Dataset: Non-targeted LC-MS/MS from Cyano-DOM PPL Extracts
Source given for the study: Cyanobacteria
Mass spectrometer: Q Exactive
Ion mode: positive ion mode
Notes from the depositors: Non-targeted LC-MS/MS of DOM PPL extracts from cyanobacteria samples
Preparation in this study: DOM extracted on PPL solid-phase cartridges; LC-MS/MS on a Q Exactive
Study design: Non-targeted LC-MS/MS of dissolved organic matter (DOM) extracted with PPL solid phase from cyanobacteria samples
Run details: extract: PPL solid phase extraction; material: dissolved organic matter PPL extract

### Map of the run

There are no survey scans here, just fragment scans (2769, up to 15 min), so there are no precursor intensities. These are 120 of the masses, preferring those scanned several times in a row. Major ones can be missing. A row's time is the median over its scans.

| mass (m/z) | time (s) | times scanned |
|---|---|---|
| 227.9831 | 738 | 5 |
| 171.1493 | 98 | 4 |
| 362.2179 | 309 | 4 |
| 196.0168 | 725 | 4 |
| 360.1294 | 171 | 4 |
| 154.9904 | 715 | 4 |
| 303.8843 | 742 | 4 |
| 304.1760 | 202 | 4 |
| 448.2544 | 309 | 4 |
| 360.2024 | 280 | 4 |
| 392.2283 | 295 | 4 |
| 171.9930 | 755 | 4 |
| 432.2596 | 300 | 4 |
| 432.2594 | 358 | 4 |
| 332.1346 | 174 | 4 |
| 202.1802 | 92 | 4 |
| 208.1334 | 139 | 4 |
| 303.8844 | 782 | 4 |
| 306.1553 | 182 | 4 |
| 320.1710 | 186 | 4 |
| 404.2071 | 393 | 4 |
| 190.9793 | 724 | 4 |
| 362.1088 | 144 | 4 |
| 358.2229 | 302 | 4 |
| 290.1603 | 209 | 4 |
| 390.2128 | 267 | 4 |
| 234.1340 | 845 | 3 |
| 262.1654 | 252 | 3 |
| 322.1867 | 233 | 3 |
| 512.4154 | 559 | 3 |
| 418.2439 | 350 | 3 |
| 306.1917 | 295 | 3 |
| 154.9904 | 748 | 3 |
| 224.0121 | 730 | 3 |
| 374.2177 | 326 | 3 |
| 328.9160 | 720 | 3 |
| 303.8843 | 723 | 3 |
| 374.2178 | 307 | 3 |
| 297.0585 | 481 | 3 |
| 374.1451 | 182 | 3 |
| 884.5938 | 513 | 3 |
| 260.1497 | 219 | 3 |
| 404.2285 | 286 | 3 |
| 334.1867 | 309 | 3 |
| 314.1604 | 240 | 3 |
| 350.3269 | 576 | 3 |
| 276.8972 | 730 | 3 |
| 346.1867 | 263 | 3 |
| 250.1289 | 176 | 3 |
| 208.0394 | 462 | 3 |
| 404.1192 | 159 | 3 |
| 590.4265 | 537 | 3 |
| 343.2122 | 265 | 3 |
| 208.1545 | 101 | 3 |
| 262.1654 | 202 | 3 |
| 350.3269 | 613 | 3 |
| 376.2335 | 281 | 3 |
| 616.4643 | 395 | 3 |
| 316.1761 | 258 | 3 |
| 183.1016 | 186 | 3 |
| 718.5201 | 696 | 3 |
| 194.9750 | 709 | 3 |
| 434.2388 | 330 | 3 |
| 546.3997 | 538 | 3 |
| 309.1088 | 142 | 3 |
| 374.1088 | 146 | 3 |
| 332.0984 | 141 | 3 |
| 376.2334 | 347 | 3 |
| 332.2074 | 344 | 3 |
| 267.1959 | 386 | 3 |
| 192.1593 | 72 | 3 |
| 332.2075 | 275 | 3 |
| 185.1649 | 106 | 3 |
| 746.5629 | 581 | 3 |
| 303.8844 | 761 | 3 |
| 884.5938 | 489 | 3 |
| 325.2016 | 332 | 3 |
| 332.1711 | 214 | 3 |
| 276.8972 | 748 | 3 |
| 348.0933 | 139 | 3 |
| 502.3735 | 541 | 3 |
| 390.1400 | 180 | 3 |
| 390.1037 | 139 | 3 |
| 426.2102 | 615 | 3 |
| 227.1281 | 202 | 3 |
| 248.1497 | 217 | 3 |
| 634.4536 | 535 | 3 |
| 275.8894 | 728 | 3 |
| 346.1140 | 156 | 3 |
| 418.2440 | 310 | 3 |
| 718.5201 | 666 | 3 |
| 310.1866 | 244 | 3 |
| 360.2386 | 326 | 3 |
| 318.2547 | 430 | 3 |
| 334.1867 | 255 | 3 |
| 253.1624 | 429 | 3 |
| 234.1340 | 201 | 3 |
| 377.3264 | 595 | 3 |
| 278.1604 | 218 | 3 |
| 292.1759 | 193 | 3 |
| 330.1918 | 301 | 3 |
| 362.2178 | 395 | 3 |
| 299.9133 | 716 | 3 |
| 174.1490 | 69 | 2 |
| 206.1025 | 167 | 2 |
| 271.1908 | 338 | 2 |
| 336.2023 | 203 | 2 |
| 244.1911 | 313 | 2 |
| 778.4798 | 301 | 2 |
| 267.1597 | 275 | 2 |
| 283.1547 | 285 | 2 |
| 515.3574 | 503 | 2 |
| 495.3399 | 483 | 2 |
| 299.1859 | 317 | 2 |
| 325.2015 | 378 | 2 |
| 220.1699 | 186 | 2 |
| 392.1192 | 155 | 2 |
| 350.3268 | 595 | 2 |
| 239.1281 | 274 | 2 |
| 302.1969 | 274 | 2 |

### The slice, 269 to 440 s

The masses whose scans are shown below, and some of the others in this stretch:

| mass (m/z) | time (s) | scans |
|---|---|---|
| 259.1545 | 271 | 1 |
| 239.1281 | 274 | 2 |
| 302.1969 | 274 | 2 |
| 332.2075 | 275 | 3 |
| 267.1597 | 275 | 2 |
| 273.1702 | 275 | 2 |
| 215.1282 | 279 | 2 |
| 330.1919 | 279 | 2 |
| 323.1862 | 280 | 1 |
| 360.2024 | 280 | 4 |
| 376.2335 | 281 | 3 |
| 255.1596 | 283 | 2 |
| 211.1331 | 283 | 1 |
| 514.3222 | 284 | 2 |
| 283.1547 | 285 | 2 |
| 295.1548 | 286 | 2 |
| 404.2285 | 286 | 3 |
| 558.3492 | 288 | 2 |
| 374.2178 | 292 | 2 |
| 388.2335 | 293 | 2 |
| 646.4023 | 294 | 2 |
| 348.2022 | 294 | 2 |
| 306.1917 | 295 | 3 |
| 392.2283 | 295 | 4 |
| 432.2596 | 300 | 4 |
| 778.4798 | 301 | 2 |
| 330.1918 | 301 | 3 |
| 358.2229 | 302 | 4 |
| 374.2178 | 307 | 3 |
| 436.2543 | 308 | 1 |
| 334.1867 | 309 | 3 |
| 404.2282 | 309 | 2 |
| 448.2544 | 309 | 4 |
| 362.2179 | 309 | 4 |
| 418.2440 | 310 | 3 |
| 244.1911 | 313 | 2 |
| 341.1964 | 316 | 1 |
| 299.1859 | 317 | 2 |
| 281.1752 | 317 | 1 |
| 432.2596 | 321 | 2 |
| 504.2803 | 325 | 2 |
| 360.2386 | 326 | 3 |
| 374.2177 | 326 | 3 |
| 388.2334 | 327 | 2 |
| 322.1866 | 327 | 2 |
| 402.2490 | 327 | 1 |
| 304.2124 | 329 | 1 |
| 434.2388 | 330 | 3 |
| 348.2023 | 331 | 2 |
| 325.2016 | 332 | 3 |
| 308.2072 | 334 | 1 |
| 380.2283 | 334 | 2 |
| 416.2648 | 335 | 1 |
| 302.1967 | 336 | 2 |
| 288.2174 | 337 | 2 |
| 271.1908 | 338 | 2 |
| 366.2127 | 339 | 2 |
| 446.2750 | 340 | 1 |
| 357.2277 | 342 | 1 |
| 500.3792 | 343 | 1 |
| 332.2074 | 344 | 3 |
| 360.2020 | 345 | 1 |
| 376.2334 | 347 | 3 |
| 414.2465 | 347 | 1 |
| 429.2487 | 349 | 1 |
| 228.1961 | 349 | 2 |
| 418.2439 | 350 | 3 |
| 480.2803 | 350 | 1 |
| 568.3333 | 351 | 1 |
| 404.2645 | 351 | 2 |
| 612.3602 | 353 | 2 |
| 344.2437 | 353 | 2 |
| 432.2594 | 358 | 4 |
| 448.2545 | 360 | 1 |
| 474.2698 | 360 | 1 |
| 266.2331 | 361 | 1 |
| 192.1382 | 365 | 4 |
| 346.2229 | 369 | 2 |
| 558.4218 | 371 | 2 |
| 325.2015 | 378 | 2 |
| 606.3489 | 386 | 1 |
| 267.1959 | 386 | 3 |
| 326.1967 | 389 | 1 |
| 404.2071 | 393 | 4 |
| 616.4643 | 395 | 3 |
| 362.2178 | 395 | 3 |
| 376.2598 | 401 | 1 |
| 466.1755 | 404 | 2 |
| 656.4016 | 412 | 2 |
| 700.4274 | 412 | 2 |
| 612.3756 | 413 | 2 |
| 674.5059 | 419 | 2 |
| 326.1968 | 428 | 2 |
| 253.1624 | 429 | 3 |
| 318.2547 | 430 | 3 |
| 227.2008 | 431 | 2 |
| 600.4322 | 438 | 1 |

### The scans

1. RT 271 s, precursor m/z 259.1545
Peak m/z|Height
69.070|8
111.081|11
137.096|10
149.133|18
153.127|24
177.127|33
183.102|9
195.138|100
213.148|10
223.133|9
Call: Likely formula C13H22O5 ([M+H]+, ion C13H23O5+). Estimated probability 0.90.
Peaks:
  223.133: C13H19O3+
  213.148: C12H21O3+
  195.138: C12H19O2+
  183.102: C10H15O3+
  177.127: C12H17O+
  153.127: C10H17O+
  149.133: C11H17+
  137.096: C9H13O+
  111.081: C7H11O+
  69.070: C5H9+

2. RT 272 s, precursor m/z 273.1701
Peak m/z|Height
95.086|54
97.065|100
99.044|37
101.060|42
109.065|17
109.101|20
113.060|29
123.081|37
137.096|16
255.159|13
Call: Likely formula C14H24O5 ([M+H]+, ion C14H25O5+). Estimated probability 0.85.
Peaks:
  255.159: C14H23O4+
  137.096: C9H13O+
  123.081: C8H11O+
  113.060: C6H9O2+
  109.101: C8H13+
  109.065: C7H9O+
  101.060: C5H9O2+
  99.044: C5H7O2+
  97.065: C6H9O+
  95.086: C7H11+

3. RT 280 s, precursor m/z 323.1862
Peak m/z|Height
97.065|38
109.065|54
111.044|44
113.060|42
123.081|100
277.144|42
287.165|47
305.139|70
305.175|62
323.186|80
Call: Ion formula C18H27O5+; adduct and structure open. Estimated probability 0.99.
Peaks:
  323.186: precursor
  305.175: C18H25O4+
  287.165: C18H23O3+
  277.144: C16H21O4+
  123.081: C8H11O+
  113.060: C6H9O2+
  111.044: C6H7O2+
  109.065: C7H9O+
  97.065: C6H9O+

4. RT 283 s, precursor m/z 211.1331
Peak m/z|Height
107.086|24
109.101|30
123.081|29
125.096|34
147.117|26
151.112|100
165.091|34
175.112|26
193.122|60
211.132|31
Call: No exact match. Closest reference: Methyl jasmonate, CCC=CCC1C(=O)CCC1CC(=O)OC ([M+H]+ 225.1485), shifted by -14.0157 (-CH2). Ion C12H19O3+, neutral C12H18O3. The link is tentative.
Peaks:
  211.132: precursor
  193.122: C12H17O2+
  175.112: C12H15O+
  165.091: C10H13O2+
  151.112: C10H15O+
  147.117: C11H15+
  123.081: C8H11O+
  109.101: C8H13+
  107.086: C8H11+

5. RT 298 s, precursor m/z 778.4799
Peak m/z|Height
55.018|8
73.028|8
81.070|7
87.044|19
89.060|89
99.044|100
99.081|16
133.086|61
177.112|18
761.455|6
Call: Likely formula C35H68O17 ([M+NH4]+, ion C35H72NO17+). Estimated probability 0.97.
Structure candidates for C35H68O17 [M+NH4]+, most likely first:
  0.16 C#CCOCCOCCOCCOCCOCCOCCOCCOCCOCCOCCOCCOCCOCCOCCOCCOCCO
  0.84 other
Peaks:
  761.455: C35H69O17+
  177.112: C8H17O4+
  133.086: C6H13O3+
  99.081: C6H11O+
  99.044: C5H7O2+
  89.060: C4H9O2+
  87.044: C4H7O2+
  81.070: C6H9+
  73.028: C3H5O2+
  55.018: C3H3O+

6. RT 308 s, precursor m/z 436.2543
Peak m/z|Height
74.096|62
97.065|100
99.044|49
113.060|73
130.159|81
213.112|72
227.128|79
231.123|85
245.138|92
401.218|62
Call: Ion formula C20H38NO9+; adduct and structure open. Estimated probability 0.99.
Peaks:
  401.218: C20H33O8+
  245.138: C12H21O5+
  231.123: C11H19O5+
  227.128: C12H19O4+
  213.112: C11H17O4+
  113.060: C6H9O2+
  99.044: C5H7O2+
  97.065: C6H9O+

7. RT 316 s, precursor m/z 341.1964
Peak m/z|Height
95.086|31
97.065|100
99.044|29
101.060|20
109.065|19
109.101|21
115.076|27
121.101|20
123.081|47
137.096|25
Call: Ion formula probably C18H29O6+. Estimated probability 0.80.
Peaks:
  137.096: C9H13O+
  123.081: C8H11O+
  121.101: C9H13+
  115.076: C6H11O2+
  109.101: C8H13+
  109.065: C7H9O+
  101.060: C5H9O2+
  99.044: C5H7O2+
  97.065: C6H9O+
  95.086: C7H11+

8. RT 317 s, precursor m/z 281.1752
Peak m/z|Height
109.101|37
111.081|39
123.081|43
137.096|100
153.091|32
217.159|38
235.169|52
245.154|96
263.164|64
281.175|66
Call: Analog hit: artemisinin | CC1CCC2C(C)C(=O)OC3OC4(C)CCC1C32OO4 | [M+H-H2O]+ | delta +16.0313 | +CH4. That gives C16H25O4+. The link is tentative.
Peaks:
  281.175: precursor
  263.164: C16H23O3+
  245.154: C16H21O2+
  235.169: C15H23O2+
  217.159: C15H21O+
  137.096: C9H13O+
  123.081: C8H11O+
  111.081: C7H11O+
  109.101: C8H13+

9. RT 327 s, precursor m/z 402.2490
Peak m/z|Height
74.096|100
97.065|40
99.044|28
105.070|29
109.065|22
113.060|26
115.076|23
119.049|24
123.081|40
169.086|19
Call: Ion formula probably C20H36NO7+. Estimated probability 0.80.
Peaks:
  169.086: C9H13O3+
  123.081: C8H11O+
  119.049: C8H7O+
  115.076: C6H11O2+
  113.060: C6H9O2+
  109.065: C7H9O+
  105.070: C8H9+
  99.044: C5H7O2+
  97.065: C6H9O+

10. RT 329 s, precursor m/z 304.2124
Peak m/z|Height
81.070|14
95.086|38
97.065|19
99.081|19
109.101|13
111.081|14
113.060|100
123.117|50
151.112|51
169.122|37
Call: Likely formula C15H26O5 ([M+NH4]+, ion C15H30NO5+). Estimated probability 0.81.
Peaks:
  169.122: C10H17O2+
  151.112: C10H15O+
  123.117: C9H15+
  113.060: C6H9O2+
  111.081: C7H11O+
  109.101: C8H13+
  99.081: C6H11O+
  97.065: C6H9O+
  95.086: C7H11+
  81.070: C6H9+

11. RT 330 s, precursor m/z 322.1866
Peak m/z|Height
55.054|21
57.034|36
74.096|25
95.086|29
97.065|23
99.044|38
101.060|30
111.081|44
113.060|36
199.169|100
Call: Ion formula probably C14H28NO7+. Estimated probability 0.88.
Peaks:
  199.169: C12H23O2+
  113.060: C6H9O2+
  111.081: C7H11O+
  101.060: C5H9O2+
  99.044: C5H7O2+
  97.065: C6H9O+
  95.086: C7H11+
  57.034: C3H5O+
  55.054: C4H7+

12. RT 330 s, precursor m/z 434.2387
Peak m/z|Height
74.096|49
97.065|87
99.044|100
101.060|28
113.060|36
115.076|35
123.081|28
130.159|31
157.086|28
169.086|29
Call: Ion formula probably C20H36NO9+. Estimated probability 0.62.
Peaks:
  169.086: C9H13O3+
  157.086: C8H13O3+
  123.081: C8H11O+
  115.076: C6H11O2+
  113.060: C6H9O2+
  101.060: C5H9O2+
  99.044: C5H7O2+
  97.065: C6H9O+

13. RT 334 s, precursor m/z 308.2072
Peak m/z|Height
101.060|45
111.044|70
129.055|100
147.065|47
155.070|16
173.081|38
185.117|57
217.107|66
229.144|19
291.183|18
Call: [M+NH4]+ of C14H26O6; a weak lead is 1-O-butyl 6-O-[2-(2-hydroxyethoxy)ethyl] hexanedioate, CCCCOC(=O)CCCCC(=O)OCCOCCO or something close to it. Estimated probability 0.50. Likely class: Fatty Acyls.
Structure candidates for C14H26O6 [M+NH4]+, most likely first:
  0.16 1-O-butyl 6-O-[2-(2-hydroxyethoxy)ethyl] hexanedioate, CCCCOC(=O)CCCCC(=O)OCCOCCO
  0.84 other
Peaks:
  229.144: C12H21O4+
  155.070: C8H11O3+
  147.065: C6H11O4+
  129.055: C6H9O3+
  111.044: C6H7O2+
  101.060: C5H9O2+

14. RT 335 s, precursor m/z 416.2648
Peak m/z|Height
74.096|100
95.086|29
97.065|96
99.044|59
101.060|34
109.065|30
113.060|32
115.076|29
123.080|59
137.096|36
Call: Ion formula probably C21H38NO7+. Estimated probability 0.82.
Peaks:
  137.096: C9H13O+
  123.080: C8H11O+
  115.076: C6H11O2+
  113.060: C6H9O2+
  109.065: C7H9O+
  101.060: C5H9O2+
  99.044: C5H7O2+
  97.065: C6H9O+
  95.086: C7H11+

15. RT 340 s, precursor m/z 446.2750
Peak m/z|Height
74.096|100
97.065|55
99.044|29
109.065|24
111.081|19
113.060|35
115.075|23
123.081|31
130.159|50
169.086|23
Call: Ion formula C22H40NO8+; adduct and structure open. Estimated probability 0.99.
Peaks:
  169.086: C9H13O3+
  123.081: C8H11O+
  115.075: C6H11O2+
  113.060: C6H9O2+
  111.081: C7H11O+
  109.065: C7H9O+
  99.044: C5H7O2+
  97.065: C6H9O+

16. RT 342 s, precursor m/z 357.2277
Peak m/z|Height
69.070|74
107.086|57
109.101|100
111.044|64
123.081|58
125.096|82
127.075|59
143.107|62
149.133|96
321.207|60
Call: Likely formula C19H32O6 ([M+H]+, ion C19H33O6+). Estimated probability 0.86.
Peaks:
  321.207: C19H29O4+
  149.133: C11H17+
  143.107: C8H15O2+
  127.075: C7H11O2+
  125.096: C8H13O+
  123.081: C8H11O+
  111.044: C6H7O2+
  109.101: C8H13+
  107.086: C8H11+
  69.070: C5H9+

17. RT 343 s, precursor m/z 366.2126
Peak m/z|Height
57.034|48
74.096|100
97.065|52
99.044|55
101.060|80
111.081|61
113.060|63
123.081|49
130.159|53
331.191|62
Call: Ion formula C16H32NO8+; adduct and structure open. A better scan would help confirm this. Estimated probability 0.91.
Peaks:
  123.081: C8H11O+
  113.060: C6H9O2+
  111.081: C7H11O+
  101.060: C5H9O2+
  99.044: C5H7O2+
  97.065: C6H9O+
  57.034: C3H5O+

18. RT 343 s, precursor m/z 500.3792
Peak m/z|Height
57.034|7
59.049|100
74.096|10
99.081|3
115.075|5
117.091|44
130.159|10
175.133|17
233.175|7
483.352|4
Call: Likely PPG (8), CC(O)COC(C)COC(C)COC(C)COC(C)COC(C)COC(C)COC(C)CO (C24H50O9, [M+NH4]+). Estimated probability 0.71. Likely class: Organooxygen compounds.
Structure candidates for C24H50O9 [M+NH4]+, most likely first:
  0.71 PPG (8), CC(O)COC(C)COC(C)COC(C)COC(C)COC(C)COC(C)COC(C)CO
  0.06 CC(O)COC(C)COC(C)COC(C)COCC(C)OCC(C)OCC(C)OCC(C)O
  0.23 other
Peaks:
  483.352: C24H51O9+
  233.175: C12H25O4+
  175.133: C9H19O3+
  117.091: C6H13O2+
  115.075: C6H11O2+
  59.049: C3H7O+
  57.034: C3H5O+

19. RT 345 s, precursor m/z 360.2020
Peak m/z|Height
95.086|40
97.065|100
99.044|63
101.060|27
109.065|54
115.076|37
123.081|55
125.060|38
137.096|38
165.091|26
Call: Likely formula C17H26O7 ([M+NH4]+, ion C17H30NO7+). Estimated probability 0.79.
Peaks:
  165.091: C10H13O2+
  137.096: C9H13O+
  125.060: C7H9O2+
  123.081: C8H11O+
  115.076: C6H11O2+
  109.065: C7H9O+
  101.060: C5H9O2+
  99.044: C5H7O2+
  97.065: C6H9O+
  95.086: C7H11+

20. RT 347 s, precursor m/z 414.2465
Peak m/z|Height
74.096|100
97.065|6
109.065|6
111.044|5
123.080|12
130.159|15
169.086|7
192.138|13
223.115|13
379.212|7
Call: Formula candidates: C25H36NO2S+, score 0.29. By mass alone: 130.159 C8H20N+, 74.096 C4H12N+.

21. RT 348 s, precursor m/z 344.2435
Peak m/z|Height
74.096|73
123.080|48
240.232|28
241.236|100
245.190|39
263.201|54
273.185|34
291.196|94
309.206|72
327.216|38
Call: Ion formula C18H34NO5+; adduct and structure open. Estimated probability 1.00.
Peaks:
  327.216: C18H31O5+
  309.206: C18H29O4+
  291.196: C18H27O3+
  273.185: C18H25O2+
  263.201: C17H27O2+
  245.190: C17H25O+
  240.232: C15H30NO+
  123.080: C8H11O+

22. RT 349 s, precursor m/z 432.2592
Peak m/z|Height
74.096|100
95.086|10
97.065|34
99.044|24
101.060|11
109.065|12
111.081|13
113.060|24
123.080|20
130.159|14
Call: Ion formula probably C21H38NO8+. Estimated probability 0.89.
Peaks:
  123.080: C8H11O+
  113.060: C6H9O2+
  111.081: C7H11O+
  109.065: C7H9O+
  101.060: C5H9O2+
  99.044: C5H7O2+
  97.065: C6H9O+
  95.086: C7H11+

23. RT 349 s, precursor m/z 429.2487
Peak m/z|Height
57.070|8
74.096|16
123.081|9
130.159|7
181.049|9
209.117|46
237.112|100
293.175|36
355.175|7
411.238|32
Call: Likely formula C22H36O8 ([M+H]+, ion C22H37O8+). Estimated probability 0.88.
Peaks:
  411.238: C22H35O7+
  355.175: C18H27O7+
  293.175: C17H25O4+
  237.112: C13H17O4+
  209.117: C12H17O3+
  181.049: C9H9O4+
  123.081: C8H11O+
  57.070: C4H9+

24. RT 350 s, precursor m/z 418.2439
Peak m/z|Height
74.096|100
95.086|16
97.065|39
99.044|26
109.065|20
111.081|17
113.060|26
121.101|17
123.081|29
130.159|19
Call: Ion formula probably C20H36NO8+. Estimated probability 0.80.
Peaks:
  123.081: C8H11O+
  121.101: C9H13+
  113.060: C6H9O2+
  111.081: C7H11O+
  109.065: C7H9O+
  99.044: C5H7O2+
  97.065: C6H9O+
  95.086: C7H11+

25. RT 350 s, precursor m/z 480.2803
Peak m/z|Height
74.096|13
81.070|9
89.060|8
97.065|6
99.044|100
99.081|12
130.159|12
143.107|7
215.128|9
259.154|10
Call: Likely formula C22H38O10 ([M+NH4]+, ion C22H42NO10+). Estimated probability 0.94.
Peaks:
  259.154: C13H23O5+
  215.128: C11H19O4+
  143.107: C8H15O2+
  99.081: C6H11O+
  99.044: C5H7O2+
  97.065: C6H9O+
  89.060: C4H9O2+
  81.070: C6H9+

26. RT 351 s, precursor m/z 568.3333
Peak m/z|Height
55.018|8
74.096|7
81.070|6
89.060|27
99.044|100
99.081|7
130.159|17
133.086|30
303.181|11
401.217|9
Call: Likely formula C26H46O12 ([M+NH4]+, ion C26H50NO12+). Estimated probability 0.95. Likely class: Carboxylic acids and derivatives.
Peaks:
  303.181: C15H27O6+
  133.086: C6H13O3+
  99.081: C6H11O+
  99.044: C5H7O2+
  89.060: C4H9O2+
  81.070: C6H9+
  55.018: C3H3O+

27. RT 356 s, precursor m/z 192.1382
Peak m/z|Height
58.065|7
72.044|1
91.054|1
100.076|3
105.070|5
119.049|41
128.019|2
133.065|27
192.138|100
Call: Likely DEET, CCN(CC)C(=O)c1cccc(C)c1 (C12H17NO, [M+H]+). Estimated probability 0.85.
Structure candidates for C12H17NO [M+H]+, most likely first:
  0.85 DEET, CCN(CC)C(=O)c1cccc(C)c1
  0.03 N,N-diethyl-4-methylbenzamide, CCN(CC)C(=O)c1ccc(C)cc1
  0.12 other
Peaks:
  192.138: precursor
  133.065: C9H9O+
  119.049: C8H7O+ from *C(=O)c1cccc(C)c1
  105.070: C8H9+
  100.076: C5H10NO+ from *C(=O)N(CC)CC
  58.065: C3H8N+

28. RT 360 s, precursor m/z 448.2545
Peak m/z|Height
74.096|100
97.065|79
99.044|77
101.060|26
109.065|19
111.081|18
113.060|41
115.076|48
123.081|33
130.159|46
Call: Ion formula probably C21H38NO9+. Another ion of the same compound would help confirm this. Estimated probability 0.73.
Peaks:
  130.159: C8H20N+
  123.081: C8H11O+
  115.076: C6H11O2+
  113.060: C6H9O2+
  111.081: C7H11O+
  109.065: C7H9O+
  101.060: C5H9O2+
  99.044: C5H7O2+
  97.065: C6H9O+
  74.096: C4H12N+

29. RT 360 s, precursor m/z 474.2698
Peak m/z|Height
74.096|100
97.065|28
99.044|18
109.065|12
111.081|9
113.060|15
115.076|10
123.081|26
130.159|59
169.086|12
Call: Formula candidates: C23H40NO9+, score 0.43. By mass alone: 130.159 C8H20N+, 74.096 C4H12N+.

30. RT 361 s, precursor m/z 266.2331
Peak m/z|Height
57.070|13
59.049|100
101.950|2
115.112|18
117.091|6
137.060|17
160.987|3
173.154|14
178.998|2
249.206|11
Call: [M+NH4]+ of C13H28O4; a weak lead is Tri(propylene glycol) butyl ether, CCCCOCC(C)OCC(C)OCC(C)O or something close to it. Estimated probability 0.55. Likely class: Organooxygen compounds.
Structure candidates for C13H28O4 [M+NH4]+, most likely first:
  0.37 Tri(propylene glycol) butyl ether, CCCCOCC(C)OCC(C)OCC(C)O
  0.14 3-[3-(3-butoxypropoxy)propoxy]propan-1-ol, CCCCOCCCOCCCOCCCO
  0.49 other
Peaks:
  249.206: C13H29O4+
  173.154: C10H21O2+
  117.091: C6H13O2+
  115.112: C7H15O+
  59.049: C3H7O+
  57.070: C4H9+

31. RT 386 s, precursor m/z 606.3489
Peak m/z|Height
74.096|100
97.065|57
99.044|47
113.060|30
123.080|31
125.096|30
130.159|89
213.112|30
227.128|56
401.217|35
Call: Ion formula C29H52NO12+; adduct and structure open. Estimated probability 0.96. Likely class: Glycerolipids. A better scan would help confirm this.
Peaks:
  401.217: C20H33O8+
  227.128: C12H19O4+
  213.112: C11H17O4+
  125.096: C8H13O+
  123.080: C8H11O+
  113.060: C6H9O2+
  99.044: C5H7O2+
  97.065: C6H9O+

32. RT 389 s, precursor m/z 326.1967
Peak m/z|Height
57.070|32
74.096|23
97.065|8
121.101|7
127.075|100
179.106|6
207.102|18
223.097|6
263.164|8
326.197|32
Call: Ion formula probably C17H28NO5+. Estimated probability 0.82.
Peaks:
  326.197: precursor
  263.164: C16H23O3+
  223.097: C12H15O4+
  207.102: C12H15O3+
  179.106: C11H15O2+
  127.075: C7H11O2+
  121.101: C9H13+
  97.065: C6H9O+
  57.070: C4H9+

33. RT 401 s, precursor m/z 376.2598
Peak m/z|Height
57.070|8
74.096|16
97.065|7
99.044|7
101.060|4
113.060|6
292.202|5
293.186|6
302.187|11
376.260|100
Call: Likely formula C21H33N3O3 ([M+H]+, ion C21H34N3O3+). A better scan would help confirm this. Estimated probability 0.77.
Structure candidates for C21H33N3O3 [M+H]+, most likely first:
  0.15 CC(C)(C)C(=O)Nc1cc(NC(=O)C(C)(C)C)cc(NC(=O)C(C)(C)C)c1
  0.03 16-[(aminocarbonyl)hydrazono]stachan-18-oic acid, CC12CCC3C(CCC4C(C)(C(=O)O)CCCC34C)(CC1=NNC(N)=O)C2
  0.82 other
Peaks:
  376.260: precursor
  302.187: C17H24N3O2+
  293.186: C16H25N2O3+
  292.202: C16H26N3O2+
  113.060: C6H9O2+
  101.060: C5H9O2+
  99.044: C5H7O2+
  97.065: C6H9O+
  74.096: C4H12N+
  57.070: C4H9+

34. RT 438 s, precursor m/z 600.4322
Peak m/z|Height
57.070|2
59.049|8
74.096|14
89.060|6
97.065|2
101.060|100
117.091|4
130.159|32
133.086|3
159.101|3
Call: Formula candidates: C29H62NO11+, score 0.13. By mass alone: 130.159 C8H20N+, 89.060 C4H9O2+, 74.096 C4H12N+, 59.049 C3H7O+.

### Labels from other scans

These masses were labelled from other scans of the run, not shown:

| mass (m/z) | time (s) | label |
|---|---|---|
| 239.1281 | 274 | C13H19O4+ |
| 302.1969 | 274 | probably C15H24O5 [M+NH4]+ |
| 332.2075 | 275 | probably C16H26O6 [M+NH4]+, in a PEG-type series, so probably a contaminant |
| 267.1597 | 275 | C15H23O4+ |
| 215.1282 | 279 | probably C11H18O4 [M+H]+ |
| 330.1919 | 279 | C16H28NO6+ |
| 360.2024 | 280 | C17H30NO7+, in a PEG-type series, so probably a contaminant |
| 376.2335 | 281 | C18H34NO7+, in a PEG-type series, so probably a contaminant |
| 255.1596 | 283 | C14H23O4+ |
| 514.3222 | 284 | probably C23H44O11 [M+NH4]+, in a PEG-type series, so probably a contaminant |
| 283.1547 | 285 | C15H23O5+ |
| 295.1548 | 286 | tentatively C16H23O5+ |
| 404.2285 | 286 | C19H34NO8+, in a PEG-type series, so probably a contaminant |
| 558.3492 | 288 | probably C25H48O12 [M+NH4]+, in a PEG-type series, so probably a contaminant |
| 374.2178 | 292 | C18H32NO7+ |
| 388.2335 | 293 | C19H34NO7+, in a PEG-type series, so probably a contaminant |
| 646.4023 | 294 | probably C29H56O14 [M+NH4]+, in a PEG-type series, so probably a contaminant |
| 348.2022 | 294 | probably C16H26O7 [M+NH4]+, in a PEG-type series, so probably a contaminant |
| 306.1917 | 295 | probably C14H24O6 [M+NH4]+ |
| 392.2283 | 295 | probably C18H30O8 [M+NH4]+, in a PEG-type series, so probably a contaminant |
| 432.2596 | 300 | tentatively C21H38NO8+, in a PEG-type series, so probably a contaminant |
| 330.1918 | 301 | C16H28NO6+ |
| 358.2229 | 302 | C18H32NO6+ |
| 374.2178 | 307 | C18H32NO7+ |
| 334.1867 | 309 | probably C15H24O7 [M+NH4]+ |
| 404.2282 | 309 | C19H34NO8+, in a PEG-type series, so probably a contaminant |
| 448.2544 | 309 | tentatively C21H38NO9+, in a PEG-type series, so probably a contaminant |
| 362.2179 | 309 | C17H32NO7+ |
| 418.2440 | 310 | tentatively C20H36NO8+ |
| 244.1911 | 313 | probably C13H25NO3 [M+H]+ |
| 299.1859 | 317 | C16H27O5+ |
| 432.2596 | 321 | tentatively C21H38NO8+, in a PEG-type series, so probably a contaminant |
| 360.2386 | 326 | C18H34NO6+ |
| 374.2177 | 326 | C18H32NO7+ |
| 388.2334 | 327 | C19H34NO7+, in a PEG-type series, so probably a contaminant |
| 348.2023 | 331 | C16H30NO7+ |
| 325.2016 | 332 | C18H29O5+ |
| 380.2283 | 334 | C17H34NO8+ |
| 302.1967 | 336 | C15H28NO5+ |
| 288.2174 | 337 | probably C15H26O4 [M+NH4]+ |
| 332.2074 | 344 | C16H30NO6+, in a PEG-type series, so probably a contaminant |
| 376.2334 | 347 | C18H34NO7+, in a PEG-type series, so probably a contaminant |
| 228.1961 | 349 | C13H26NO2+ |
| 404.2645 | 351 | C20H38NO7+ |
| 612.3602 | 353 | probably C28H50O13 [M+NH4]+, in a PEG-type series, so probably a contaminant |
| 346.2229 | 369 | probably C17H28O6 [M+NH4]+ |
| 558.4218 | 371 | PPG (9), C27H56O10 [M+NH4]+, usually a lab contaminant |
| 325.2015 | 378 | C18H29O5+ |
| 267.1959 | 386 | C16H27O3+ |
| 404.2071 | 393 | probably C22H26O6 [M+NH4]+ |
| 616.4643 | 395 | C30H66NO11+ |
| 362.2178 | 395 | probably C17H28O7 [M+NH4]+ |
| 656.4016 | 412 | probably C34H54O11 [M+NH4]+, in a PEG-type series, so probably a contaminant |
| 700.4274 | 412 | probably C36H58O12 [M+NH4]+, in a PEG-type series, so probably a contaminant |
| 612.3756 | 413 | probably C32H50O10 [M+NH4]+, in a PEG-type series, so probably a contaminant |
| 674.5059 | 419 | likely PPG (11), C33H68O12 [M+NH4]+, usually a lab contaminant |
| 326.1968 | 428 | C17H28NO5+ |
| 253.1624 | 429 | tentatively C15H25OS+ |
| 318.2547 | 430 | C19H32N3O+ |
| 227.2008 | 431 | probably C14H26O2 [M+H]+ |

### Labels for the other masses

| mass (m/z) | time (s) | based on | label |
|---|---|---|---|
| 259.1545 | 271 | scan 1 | probably C13H22O5 [M+H]+ |
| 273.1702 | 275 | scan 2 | probably C14H24O5 [M+H]+ |
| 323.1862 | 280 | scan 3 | C18H27O5+ |
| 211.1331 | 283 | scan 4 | probably C12H18O3 [M+H]+ |
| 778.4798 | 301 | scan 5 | probably C35H68O17 [M+NH4]+, in a PEG-type series, so probably a contaminant |
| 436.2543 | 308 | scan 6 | C20H38NO9+, in a PEG-type series, so probably a contaminant |
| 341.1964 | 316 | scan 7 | tentatively C18H29O6+ |
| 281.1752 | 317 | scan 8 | C16H25O4+ |
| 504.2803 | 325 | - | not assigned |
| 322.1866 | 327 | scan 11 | tentatively C14H28NO7+ |
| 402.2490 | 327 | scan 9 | tentatively C20H36NO7+ |
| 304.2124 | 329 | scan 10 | probably C15H26O5 [M+NH4]+ |
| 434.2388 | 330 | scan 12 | tentatively C20H36NO9+ |
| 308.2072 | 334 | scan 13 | tentatively 1-O-butyl 6-O-[2-(2-hydroxyethoxy)ethyl] hexanedioate or an isomer, C14H26O6 [M+NH4]+ |
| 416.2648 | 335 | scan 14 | tentatively C21H38NO7+ |
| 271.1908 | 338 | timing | probably [M+H]+ of the molecule that gives 288.2174 (C15H26O4) |
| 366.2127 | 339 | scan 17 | probably C16H32NO8+ |
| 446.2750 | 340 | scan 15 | C22H40NO8+ |
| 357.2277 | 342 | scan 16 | probably C19H32O6 [M+H]+ |
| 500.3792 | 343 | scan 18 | likely PPG (8), C24H50O9 [M+NH4]+, usually a lab contaminant |
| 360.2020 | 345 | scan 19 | probably C17H26O7 [M+NH4]+ |
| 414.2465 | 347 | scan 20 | not assigned |
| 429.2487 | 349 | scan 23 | probably C22H36O8 [M+H]+ |
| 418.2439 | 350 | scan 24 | tentatively C20H36NO8+ |
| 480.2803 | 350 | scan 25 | probably C22H38O10 [M+NH4]+, in a PEG-type series, so probably a contaminant |
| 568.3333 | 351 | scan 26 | probably C26H46O12 [M+NH4]+, in a PEG-type series, so probably a contaminant |
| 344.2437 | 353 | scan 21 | C18H34NO5+ |
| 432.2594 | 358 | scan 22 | tentatively C21H38NO8+, in a PEG-type series, so probably a contaminant |
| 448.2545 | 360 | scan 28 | tentatively C21H38NO9+ |
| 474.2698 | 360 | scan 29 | not assigned |
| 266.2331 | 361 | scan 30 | tentatively Tri(propylene glycol) butyl ether or an isomer, C13H28O4 [M+NH4]+, usually a lab contaminant |
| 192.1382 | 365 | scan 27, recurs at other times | likely DEET, C12H17NO [M+H]+ (perhaps background, or a peak's tail) |
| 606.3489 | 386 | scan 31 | probably C29H52NO12+ |
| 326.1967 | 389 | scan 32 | tentatively C17H28NO5+ |
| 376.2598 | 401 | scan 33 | probably C21H33N3O3 [M+H]+ |
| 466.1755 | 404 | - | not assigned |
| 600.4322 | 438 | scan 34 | not assigned |

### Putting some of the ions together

- At 337 s, 2 masses probably come from one molecule, C15H26O4: 288.2174 [M+NH4]+ and 271.1908 [M+H]+.